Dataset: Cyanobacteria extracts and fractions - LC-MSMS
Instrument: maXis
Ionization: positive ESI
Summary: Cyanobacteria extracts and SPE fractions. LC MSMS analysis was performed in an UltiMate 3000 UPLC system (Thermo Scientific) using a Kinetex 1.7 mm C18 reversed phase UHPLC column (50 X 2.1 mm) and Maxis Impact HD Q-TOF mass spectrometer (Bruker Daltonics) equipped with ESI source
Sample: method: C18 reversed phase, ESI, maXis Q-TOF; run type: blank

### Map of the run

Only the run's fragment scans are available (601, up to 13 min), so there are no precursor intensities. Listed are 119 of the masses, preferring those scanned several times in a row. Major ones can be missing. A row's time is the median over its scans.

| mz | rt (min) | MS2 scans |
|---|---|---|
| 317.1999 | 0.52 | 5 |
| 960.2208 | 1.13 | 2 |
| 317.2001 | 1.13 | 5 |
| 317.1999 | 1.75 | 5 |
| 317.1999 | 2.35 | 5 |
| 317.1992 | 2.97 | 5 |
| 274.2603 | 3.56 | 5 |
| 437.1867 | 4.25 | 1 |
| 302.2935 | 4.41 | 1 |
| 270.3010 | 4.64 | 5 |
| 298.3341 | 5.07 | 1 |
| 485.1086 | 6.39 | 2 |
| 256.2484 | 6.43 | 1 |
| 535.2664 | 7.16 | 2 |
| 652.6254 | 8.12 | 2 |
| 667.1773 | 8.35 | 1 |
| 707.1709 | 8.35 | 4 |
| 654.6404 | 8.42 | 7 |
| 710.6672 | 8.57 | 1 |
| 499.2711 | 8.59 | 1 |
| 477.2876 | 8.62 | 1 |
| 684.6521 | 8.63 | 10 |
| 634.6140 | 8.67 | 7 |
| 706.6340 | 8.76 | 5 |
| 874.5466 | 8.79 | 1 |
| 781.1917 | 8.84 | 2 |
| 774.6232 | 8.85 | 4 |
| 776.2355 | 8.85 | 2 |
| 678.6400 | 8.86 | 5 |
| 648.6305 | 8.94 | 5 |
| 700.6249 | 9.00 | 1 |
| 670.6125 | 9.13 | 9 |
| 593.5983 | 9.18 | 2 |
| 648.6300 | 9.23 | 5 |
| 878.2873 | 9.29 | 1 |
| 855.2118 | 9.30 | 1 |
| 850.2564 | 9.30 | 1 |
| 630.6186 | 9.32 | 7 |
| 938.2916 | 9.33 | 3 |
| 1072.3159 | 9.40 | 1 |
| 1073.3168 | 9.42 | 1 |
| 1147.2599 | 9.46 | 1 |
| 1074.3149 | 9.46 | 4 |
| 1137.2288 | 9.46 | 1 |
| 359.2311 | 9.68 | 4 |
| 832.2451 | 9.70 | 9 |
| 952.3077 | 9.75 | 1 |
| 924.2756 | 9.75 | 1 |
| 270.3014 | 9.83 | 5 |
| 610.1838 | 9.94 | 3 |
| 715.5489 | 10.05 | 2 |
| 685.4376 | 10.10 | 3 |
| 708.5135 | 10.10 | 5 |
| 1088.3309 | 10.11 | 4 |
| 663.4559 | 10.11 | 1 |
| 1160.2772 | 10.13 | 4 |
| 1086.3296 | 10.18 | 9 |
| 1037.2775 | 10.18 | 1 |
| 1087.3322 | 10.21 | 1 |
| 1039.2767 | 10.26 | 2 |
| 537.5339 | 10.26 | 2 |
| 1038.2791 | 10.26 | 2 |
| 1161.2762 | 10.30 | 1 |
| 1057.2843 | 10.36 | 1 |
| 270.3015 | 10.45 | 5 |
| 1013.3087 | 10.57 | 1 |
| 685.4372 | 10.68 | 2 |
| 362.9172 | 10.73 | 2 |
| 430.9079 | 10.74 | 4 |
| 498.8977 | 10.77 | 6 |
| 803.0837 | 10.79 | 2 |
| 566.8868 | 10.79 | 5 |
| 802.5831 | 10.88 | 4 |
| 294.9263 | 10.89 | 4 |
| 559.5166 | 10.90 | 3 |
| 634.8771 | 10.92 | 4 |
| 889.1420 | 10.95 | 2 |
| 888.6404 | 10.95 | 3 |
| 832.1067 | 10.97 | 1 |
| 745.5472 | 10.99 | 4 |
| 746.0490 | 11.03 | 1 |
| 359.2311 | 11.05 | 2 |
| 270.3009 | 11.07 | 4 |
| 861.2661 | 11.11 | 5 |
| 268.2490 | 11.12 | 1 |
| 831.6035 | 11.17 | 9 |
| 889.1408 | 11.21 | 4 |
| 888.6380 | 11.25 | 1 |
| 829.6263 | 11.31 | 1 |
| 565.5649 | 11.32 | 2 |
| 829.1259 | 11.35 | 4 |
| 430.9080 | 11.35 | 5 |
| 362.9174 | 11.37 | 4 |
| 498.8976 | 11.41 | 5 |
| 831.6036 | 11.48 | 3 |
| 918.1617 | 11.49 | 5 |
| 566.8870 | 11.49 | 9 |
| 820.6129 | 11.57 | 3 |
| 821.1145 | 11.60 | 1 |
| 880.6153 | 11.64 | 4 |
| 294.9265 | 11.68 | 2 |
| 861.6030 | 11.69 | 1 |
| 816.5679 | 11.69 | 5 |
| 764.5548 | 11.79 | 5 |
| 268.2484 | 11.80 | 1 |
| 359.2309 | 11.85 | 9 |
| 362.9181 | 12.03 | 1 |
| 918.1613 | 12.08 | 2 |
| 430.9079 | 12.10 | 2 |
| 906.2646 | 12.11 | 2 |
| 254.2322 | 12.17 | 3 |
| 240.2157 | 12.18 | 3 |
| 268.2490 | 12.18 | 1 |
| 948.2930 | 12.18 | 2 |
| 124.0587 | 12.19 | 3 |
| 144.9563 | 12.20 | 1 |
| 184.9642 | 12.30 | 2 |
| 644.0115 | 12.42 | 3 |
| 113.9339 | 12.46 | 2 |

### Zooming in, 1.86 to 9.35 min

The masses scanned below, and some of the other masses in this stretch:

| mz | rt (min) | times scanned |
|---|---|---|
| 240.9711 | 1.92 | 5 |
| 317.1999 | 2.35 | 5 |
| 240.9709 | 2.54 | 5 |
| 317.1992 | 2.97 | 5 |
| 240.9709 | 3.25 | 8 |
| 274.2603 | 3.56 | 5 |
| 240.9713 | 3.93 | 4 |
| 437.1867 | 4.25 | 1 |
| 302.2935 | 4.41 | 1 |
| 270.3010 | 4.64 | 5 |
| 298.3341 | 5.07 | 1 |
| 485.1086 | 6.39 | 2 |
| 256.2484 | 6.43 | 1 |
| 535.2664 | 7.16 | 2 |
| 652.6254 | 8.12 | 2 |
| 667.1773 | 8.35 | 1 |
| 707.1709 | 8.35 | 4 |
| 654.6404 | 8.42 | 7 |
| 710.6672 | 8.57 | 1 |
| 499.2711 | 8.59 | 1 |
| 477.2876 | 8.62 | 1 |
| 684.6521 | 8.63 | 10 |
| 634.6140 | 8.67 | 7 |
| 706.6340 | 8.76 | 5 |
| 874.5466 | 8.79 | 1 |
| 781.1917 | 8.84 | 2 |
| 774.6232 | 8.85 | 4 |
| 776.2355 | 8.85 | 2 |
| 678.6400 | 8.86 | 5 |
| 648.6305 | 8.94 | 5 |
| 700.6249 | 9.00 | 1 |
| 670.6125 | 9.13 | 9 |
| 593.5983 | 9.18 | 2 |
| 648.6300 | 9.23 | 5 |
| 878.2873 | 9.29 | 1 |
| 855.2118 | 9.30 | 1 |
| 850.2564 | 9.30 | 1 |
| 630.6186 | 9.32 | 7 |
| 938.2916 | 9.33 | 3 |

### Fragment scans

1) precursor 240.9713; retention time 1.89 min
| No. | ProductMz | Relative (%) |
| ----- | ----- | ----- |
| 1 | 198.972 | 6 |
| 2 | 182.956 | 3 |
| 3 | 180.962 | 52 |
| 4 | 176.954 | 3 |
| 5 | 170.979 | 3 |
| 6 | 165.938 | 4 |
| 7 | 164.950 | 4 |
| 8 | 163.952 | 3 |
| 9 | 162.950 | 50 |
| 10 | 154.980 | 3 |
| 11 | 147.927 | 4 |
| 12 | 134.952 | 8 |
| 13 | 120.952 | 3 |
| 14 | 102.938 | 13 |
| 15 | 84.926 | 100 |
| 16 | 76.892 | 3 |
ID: Reads as inorganic or metal-containing ion. (p = 0.80)

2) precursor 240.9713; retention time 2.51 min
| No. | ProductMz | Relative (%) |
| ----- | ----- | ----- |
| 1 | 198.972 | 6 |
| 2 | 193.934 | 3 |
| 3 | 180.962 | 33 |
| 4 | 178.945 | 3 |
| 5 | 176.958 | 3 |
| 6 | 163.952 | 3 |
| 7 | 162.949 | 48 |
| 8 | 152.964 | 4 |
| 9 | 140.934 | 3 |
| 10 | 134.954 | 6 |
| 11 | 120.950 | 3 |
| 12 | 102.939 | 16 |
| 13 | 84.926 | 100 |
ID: Reads as inorganic or metal-containing ion. (p = 0.80)

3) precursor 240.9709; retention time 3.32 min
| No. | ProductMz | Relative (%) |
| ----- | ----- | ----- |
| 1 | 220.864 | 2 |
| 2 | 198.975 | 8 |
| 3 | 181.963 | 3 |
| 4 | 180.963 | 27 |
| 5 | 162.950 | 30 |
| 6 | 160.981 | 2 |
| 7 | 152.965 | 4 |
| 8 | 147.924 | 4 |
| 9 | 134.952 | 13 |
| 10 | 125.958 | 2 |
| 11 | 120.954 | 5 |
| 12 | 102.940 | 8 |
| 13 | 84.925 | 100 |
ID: Reads as inorganic or metal-containing ion. (p = 0.80)

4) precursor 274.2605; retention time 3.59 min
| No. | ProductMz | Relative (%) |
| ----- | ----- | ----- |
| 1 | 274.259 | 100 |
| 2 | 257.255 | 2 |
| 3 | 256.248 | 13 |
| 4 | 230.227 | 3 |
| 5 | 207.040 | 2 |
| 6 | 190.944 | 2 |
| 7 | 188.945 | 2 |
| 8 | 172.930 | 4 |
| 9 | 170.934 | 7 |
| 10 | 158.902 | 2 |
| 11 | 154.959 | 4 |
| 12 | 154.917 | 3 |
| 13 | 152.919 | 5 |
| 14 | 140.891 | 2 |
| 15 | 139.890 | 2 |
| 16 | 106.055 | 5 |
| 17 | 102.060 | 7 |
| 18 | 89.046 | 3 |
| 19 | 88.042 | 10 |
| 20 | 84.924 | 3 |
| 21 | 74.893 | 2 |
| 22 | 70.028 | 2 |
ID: Neutral losses: H2O to 256.248.

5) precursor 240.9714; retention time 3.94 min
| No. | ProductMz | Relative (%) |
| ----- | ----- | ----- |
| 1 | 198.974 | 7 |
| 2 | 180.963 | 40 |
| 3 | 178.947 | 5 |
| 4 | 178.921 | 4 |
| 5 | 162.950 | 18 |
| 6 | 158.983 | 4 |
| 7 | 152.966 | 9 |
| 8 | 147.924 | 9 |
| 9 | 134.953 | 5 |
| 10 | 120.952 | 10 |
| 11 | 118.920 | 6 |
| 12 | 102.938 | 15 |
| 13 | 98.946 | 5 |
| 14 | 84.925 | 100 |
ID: Reads as inorganic or metal-containing ion. (p = 0.80)

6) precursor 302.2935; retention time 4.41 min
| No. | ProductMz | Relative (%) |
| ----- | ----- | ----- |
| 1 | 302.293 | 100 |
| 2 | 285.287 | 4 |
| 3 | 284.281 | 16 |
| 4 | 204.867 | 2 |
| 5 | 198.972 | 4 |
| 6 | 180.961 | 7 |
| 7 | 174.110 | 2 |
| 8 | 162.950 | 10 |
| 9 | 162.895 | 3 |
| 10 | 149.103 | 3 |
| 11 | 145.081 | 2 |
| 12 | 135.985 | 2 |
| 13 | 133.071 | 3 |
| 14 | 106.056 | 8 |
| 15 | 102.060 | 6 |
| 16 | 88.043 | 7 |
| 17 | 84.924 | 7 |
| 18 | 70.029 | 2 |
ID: Neutral losses: H2O to 284.281.

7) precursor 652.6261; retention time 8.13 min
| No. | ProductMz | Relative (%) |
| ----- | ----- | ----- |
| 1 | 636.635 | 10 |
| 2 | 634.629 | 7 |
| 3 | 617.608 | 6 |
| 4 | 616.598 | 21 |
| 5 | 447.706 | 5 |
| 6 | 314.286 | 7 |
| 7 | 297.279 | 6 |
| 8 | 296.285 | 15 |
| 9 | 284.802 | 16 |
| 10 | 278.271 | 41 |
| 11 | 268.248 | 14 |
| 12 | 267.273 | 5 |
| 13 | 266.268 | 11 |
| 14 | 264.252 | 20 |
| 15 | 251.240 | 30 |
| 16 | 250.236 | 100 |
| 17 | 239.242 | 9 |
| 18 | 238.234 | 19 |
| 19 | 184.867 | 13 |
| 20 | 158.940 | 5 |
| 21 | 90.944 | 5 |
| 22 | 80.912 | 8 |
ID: Ion formula C41H82NO4+; adduct and structure open. Much of the strong signal is not assigned to this ion.

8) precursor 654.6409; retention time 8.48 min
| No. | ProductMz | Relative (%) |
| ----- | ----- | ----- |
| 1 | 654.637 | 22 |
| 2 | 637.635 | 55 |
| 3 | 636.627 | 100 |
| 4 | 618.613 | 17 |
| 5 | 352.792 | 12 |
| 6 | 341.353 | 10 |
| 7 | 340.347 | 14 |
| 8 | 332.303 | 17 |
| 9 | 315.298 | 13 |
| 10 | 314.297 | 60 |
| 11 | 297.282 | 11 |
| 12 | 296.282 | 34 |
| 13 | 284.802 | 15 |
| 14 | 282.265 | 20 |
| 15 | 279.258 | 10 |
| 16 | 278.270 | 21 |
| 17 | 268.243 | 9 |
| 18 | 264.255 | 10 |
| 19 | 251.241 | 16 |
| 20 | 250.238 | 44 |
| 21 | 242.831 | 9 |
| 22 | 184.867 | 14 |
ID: Probably Cer 41:0;O3, C41H83NO4, as [M+H]+. (p = 0.77).
Fragment ions: 654.637 C41H84NO4+ (precursor); 636.627 C41H82NO3+ loss of H2O; 618.613 C41H80NO2+ loss of 2 H2O; 297.282 C19H37O2+

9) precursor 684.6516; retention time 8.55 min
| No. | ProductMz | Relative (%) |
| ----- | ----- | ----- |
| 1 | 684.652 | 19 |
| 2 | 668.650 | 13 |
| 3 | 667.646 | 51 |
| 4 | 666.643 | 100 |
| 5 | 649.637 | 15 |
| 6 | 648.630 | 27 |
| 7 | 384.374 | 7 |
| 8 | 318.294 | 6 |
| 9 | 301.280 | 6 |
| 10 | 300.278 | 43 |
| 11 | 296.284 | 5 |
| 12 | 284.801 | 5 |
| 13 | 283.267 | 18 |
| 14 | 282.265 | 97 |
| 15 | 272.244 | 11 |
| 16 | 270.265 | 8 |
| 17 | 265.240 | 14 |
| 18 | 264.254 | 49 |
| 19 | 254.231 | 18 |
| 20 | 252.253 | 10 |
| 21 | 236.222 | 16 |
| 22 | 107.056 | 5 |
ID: C42H86NO5+; most likely C42H85NO5 as [M+H]+. No structure assigned. (p = 0.78).
Fragment ions: 684.652 C42H86NO5+ (precursor); 666.643 C42H84NO4+ loss of H2O; 648.630 C42H82NO3+ loss of 2 H2O

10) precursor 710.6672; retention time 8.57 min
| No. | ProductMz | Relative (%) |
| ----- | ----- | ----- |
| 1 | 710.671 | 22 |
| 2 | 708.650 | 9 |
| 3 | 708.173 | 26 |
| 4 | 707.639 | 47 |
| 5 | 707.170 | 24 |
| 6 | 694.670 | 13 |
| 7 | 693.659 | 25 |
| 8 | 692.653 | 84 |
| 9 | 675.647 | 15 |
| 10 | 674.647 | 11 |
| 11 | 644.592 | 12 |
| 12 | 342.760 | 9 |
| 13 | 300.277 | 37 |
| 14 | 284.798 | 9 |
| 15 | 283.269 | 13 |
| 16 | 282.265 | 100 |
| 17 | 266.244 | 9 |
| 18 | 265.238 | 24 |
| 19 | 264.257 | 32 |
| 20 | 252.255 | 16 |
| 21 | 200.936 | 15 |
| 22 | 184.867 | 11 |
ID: Ion formula probably C44H88NO5+.

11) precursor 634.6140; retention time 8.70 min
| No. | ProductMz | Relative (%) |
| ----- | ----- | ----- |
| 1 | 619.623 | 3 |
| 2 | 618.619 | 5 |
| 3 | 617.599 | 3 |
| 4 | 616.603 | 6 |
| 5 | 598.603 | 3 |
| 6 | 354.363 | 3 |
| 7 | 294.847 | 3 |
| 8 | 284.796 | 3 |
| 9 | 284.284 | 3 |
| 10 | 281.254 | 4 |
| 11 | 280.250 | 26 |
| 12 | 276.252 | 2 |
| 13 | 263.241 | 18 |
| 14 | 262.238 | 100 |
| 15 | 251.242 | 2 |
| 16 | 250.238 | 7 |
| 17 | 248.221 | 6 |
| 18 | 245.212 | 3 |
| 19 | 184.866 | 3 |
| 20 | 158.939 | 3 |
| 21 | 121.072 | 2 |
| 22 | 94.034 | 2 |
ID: Ion formula probably C41H80NO3+. (p = 0.65).
Fragment ions: 616.603 C41H78NO2+ loss of H2O; 262.238 C14H32NO3+; 248.221 C13H30NO3+

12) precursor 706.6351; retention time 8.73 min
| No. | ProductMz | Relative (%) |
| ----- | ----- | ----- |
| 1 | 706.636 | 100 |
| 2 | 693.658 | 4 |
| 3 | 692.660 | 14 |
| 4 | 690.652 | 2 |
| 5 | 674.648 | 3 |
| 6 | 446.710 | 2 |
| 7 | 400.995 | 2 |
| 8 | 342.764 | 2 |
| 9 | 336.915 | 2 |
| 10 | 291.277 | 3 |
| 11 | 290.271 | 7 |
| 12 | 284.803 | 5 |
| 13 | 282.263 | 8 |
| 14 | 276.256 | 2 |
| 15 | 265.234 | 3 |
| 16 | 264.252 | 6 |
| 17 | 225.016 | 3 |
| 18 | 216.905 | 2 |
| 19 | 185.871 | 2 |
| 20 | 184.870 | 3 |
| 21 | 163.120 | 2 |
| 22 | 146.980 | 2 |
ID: Ion formula probably C42H85NNaO5+. This ion alone may not settle the call.

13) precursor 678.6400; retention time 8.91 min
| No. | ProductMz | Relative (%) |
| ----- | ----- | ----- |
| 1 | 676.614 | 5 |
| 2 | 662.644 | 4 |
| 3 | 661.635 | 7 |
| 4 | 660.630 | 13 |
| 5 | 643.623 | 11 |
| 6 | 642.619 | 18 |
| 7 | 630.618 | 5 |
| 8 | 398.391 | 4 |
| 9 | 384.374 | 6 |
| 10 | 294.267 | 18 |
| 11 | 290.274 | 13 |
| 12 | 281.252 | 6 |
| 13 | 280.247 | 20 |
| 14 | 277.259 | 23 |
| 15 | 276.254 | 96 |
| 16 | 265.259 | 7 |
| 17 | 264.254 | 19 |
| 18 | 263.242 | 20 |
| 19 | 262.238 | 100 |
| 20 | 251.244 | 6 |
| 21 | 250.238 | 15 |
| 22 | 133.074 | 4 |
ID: Neutral losses: H2O to 660.630, 2 H2O to 642.619.

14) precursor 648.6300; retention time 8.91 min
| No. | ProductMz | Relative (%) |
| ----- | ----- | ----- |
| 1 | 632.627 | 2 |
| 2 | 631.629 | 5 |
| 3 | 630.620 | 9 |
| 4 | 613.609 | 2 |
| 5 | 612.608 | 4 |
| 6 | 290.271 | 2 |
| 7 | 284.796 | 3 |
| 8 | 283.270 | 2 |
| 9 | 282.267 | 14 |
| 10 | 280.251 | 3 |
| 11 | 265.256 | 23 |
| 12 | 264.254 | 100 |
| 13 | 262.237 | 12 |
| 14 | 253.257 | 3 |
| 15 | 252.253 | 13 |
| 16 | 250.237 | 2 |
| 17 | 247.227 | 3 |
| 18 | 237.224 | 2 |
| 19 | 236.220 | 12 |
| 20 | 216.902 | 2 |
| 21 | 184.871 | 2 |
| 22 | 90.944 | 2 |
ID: Ion formula probably C42H82NO3+. Much of the strong signal is not assigned to this ion.

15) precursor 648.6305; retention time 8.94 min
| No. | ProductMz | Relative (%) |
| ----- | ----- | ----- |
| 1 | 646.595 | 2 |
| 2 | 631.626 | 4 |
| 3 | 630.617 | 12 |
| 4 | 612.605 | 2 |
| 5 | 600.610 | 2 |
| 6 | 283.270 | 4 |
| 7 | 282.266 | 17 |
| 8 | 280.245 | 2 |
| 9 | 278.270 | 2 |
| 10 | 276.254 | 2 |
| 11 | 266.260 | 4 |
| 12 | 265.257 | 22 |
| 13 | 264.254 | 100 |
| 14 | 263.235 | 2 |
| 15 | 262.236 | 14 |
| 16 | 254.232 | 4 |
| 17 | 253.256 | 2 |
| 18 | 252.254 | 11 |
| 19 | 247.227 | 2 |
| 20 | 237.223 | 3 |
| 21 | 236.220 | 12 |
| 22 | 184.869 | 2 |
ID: Ion formula probably C42H82NO3+. Much of the strong signal is not assigned to this ion.

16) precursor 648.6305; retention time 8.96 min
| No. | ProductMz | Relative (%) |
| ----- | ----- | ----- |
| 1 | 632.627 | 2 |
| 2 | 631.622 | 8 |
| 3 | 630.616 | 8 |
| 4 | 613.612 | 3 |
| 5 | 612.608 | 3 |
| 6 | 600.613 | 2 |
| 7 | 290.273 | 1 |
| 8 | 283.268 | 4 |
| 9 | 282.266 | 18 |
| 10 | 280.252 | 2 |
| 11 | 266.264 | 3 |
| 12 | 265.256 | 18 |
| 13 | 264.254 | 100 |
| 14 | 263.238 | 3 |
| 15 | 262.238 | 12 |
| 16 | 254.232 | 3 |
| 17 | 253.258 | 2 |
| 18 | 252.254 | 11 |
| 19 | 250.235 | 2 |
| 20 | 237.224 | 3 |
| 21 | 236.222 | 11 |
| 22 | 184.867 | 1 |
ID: Ion formula probably C42H82NO3+. Much of the strong signal is not assigned to this ion.

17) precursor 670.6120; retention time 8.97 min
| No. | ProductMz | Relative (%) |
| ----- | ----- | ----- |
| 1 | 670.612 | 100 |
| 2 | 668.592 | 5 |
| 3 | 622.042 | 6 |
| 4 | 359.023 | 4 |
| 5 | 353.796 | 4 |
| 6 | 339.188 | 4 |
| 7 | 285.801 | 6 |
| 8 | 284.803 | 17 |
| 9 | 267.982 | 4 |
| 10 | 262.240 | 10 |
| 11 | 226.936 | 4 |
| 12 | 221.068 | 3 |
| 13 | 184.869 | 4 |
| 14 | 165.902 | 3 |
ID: Ion formula probably C42H81NNaO3+. This ion alone may not settle the call.

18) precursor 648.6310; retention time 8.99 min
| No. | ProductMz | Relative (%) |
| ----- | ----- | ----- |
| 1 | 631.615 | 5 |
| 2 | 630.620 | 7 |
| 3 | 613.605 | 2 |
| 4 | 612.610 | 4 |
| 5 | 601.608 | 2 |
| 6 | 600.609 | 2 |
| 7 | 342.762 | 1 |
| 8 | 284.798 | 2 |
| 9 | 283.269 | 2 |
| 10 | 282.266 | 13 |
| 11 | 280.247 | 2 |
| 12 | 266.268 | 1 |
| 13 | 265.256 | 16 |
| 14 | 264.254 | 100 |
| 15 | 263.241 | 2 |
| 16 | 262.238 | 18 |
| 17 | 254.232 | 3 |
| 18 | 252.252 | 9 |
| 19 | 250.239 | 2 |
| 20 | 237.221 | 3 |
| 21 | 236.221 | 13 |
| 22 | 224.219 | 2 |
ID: Ion formula probably C42H82NO3+. Much of the strong signal is not assigned to this ion.

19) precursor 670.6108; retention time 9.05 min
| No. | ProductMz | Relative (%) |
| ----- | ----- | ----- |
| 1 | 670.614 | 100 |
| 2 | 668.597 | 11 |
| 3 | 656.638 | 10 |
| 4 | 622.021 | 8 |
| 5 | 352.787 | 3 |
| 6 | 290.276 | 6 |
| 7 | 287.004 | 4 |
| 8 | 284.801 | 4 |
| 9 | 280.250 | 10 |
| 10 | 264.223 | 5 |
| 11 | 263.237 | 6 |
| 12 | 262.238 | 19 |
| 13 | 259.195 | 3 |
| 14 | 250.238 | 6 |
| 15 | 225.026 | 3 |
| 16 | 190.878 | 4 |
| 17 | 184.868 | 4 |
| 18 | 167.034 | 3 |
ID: Ion formula probably C42H81NNaO3+. This ion alone may not settle the call.

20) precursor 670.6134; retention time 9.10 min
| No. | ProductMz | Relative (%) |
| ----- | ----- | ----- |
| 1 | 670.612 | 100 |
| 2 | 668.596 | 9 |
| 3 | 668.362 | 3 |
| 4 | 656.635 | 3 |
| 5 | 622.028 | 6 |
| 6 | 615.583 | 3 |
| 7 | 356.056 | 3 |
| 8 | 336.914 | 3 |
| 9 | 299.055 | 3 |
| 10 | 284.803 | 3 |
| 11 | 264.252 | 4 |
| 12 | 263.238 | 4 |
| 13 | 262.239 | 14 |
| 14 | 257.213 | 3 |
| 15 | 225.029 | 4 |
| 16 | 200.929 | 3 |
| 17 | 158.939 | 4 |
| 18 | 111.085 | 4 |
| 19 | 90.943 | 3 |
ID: Ion formula probably C42H81NNaO3+. This ion alone may not settle the call.

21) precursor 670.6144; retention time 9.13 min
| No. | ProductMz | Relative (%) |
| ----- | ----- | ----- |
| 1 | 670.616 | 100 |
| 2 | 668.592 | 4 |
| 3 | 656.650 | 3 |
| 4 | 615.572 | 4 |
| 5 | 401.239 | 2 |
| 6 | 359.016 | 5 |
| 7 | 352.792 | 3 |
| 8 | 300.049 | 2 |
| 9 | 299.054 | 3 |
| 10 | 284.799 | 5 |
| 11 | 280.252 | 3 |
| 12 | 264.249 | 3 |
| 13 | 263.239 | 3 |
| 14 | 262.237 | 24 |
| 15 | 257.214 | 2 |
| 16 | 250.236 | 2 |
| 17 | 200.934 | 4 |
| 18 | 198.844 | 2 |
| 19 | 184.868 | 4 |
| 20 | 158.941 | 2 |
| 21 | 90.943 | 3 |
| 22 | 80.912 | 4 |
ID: Ion formula probably C42H81NNaO3+. This ion alone may not settle the call.

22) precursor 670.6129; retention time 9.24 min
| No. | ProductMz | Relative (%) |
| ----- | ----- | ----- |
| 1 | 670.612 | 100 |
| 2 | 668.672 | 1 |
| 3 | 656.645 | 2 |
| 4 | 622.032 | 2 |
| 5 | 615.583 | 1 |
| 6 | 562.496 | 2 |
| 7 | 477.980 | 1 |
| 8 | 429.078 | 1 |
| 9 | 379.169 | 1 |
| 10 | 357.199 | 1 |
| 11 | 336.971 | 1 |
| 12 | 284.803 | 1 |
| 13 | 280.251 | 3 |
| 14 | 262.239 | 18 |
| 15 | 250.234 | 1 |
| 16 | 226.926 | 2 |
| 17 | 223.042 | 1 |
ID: Probably Cer 42:2;O2, C42H81NO3, as [M+Na]+. This ion alone may not settle the call. (p = 0.74).
Fragment ions: 670.612 C42H81NNaO3+ (precursor); 262.239 C14H32NO3+

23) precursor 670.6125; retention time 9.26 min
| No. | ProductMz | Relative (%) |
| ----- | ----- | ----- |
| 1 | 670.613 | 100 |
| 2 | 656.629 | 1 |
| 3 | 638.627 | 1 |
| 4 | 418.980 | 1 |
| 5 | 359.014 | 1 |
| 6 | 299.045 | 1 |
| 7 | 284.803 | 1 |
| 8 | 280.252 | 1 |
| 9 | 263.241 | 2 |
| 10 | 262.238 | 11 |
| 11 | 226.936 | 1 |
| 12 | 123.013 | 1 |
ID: Probably Cer 42:2;O2, C42H81NO3, as [M+Na]+. This ion alone may not settle the call. (p = 0.74).
Fragment ions: 670.613 C42H81NNaO3+ (precursor); 262.238 C14H32NO3+

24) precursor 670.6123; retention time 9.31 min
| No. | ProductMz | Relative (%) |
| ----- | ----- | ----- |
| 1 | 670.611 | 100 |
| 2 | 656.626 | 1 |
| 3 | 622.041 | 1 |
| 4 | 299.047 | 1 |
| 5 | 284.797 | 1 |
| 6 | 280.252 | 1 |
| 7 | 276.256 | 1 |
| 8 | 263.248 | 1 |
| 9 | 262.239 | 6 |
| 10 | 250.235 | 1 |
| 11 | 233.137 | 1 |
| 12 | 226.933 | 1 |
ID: Probably Cer 42:2;O2, C42H81NO3, as [M+Na]+. This ion alone may not settle the call. (p = 0.74).
Fragment ions: 670.611 C42H81NNaO3+ (precursor); 276.256 C15H34NO3+; 262.239 C14H32NO3+

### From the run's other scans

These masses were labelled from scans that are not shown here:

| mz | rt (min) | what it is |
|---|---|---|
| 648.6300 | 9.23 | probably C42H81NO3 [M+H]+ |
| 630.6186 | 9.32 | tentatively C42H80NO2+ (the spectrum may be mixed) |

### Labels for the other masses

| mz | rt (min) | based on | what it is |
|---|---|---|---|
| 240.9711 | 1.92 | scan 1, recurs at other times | probably an inorganic or metal-containing ion (perhaps background, or a peak's tail) |
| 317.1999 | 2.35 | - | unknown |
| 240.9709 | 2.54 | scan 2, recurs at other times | probably an inorganic or metal-containing ion (perhaps background, or a peak's tail) |
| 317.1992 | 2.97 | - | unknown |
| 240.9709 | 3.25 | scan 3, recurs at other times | probably an inorganic or metal-containing ion (perhaps background, or a peak's tail) |
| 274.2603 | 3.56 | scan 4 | unknown |
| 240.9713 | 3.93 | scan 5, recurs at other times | probably an inorganic or metal-containing ion (perhaps background, or a peak's tail) |
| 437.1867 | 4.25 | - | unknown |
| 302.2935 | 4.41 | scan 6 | unknown |
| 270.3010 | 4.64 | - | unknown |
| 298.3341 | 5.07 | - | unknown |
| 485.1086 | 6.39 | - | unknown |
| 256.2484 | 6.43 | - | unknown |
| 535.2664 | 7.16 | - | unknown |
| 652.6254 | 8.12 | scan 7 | probably C41H82NO4+ (the spectrum may be mixed) |
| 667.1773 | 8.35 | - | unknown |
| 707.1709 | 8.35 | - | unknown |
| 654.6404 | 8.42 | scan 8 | likely Cer 41:0;O3, C41H83NO4 [M+H]+ |
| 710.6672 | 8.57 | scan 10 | tentatively C44H88NO5+ |
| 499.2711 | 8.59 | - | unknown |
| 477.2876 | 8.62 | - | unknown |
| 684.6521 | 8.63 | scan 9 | probably C42H85NO5 [M+H]+ |
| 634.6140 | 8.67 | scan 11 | tentatively C41H80NO3+ |
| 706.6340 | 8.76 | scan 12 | tentatively C42H85NNaO5+ |
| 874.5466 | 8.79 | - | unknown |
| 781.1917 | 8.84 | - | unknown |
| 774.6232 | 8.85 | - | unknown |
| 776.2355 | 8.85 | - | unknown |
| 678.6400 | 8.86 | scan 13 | unknown |
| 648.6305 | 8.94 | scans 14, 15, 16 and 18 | tentatively C42H82NO3+ (the spectrum may be mixed) |
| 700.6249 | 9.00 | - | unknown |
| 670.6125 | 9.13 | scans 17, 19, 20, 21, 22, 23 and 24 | likely Cer 42:2;O2, C42H81NO3 [M+Na]+ |
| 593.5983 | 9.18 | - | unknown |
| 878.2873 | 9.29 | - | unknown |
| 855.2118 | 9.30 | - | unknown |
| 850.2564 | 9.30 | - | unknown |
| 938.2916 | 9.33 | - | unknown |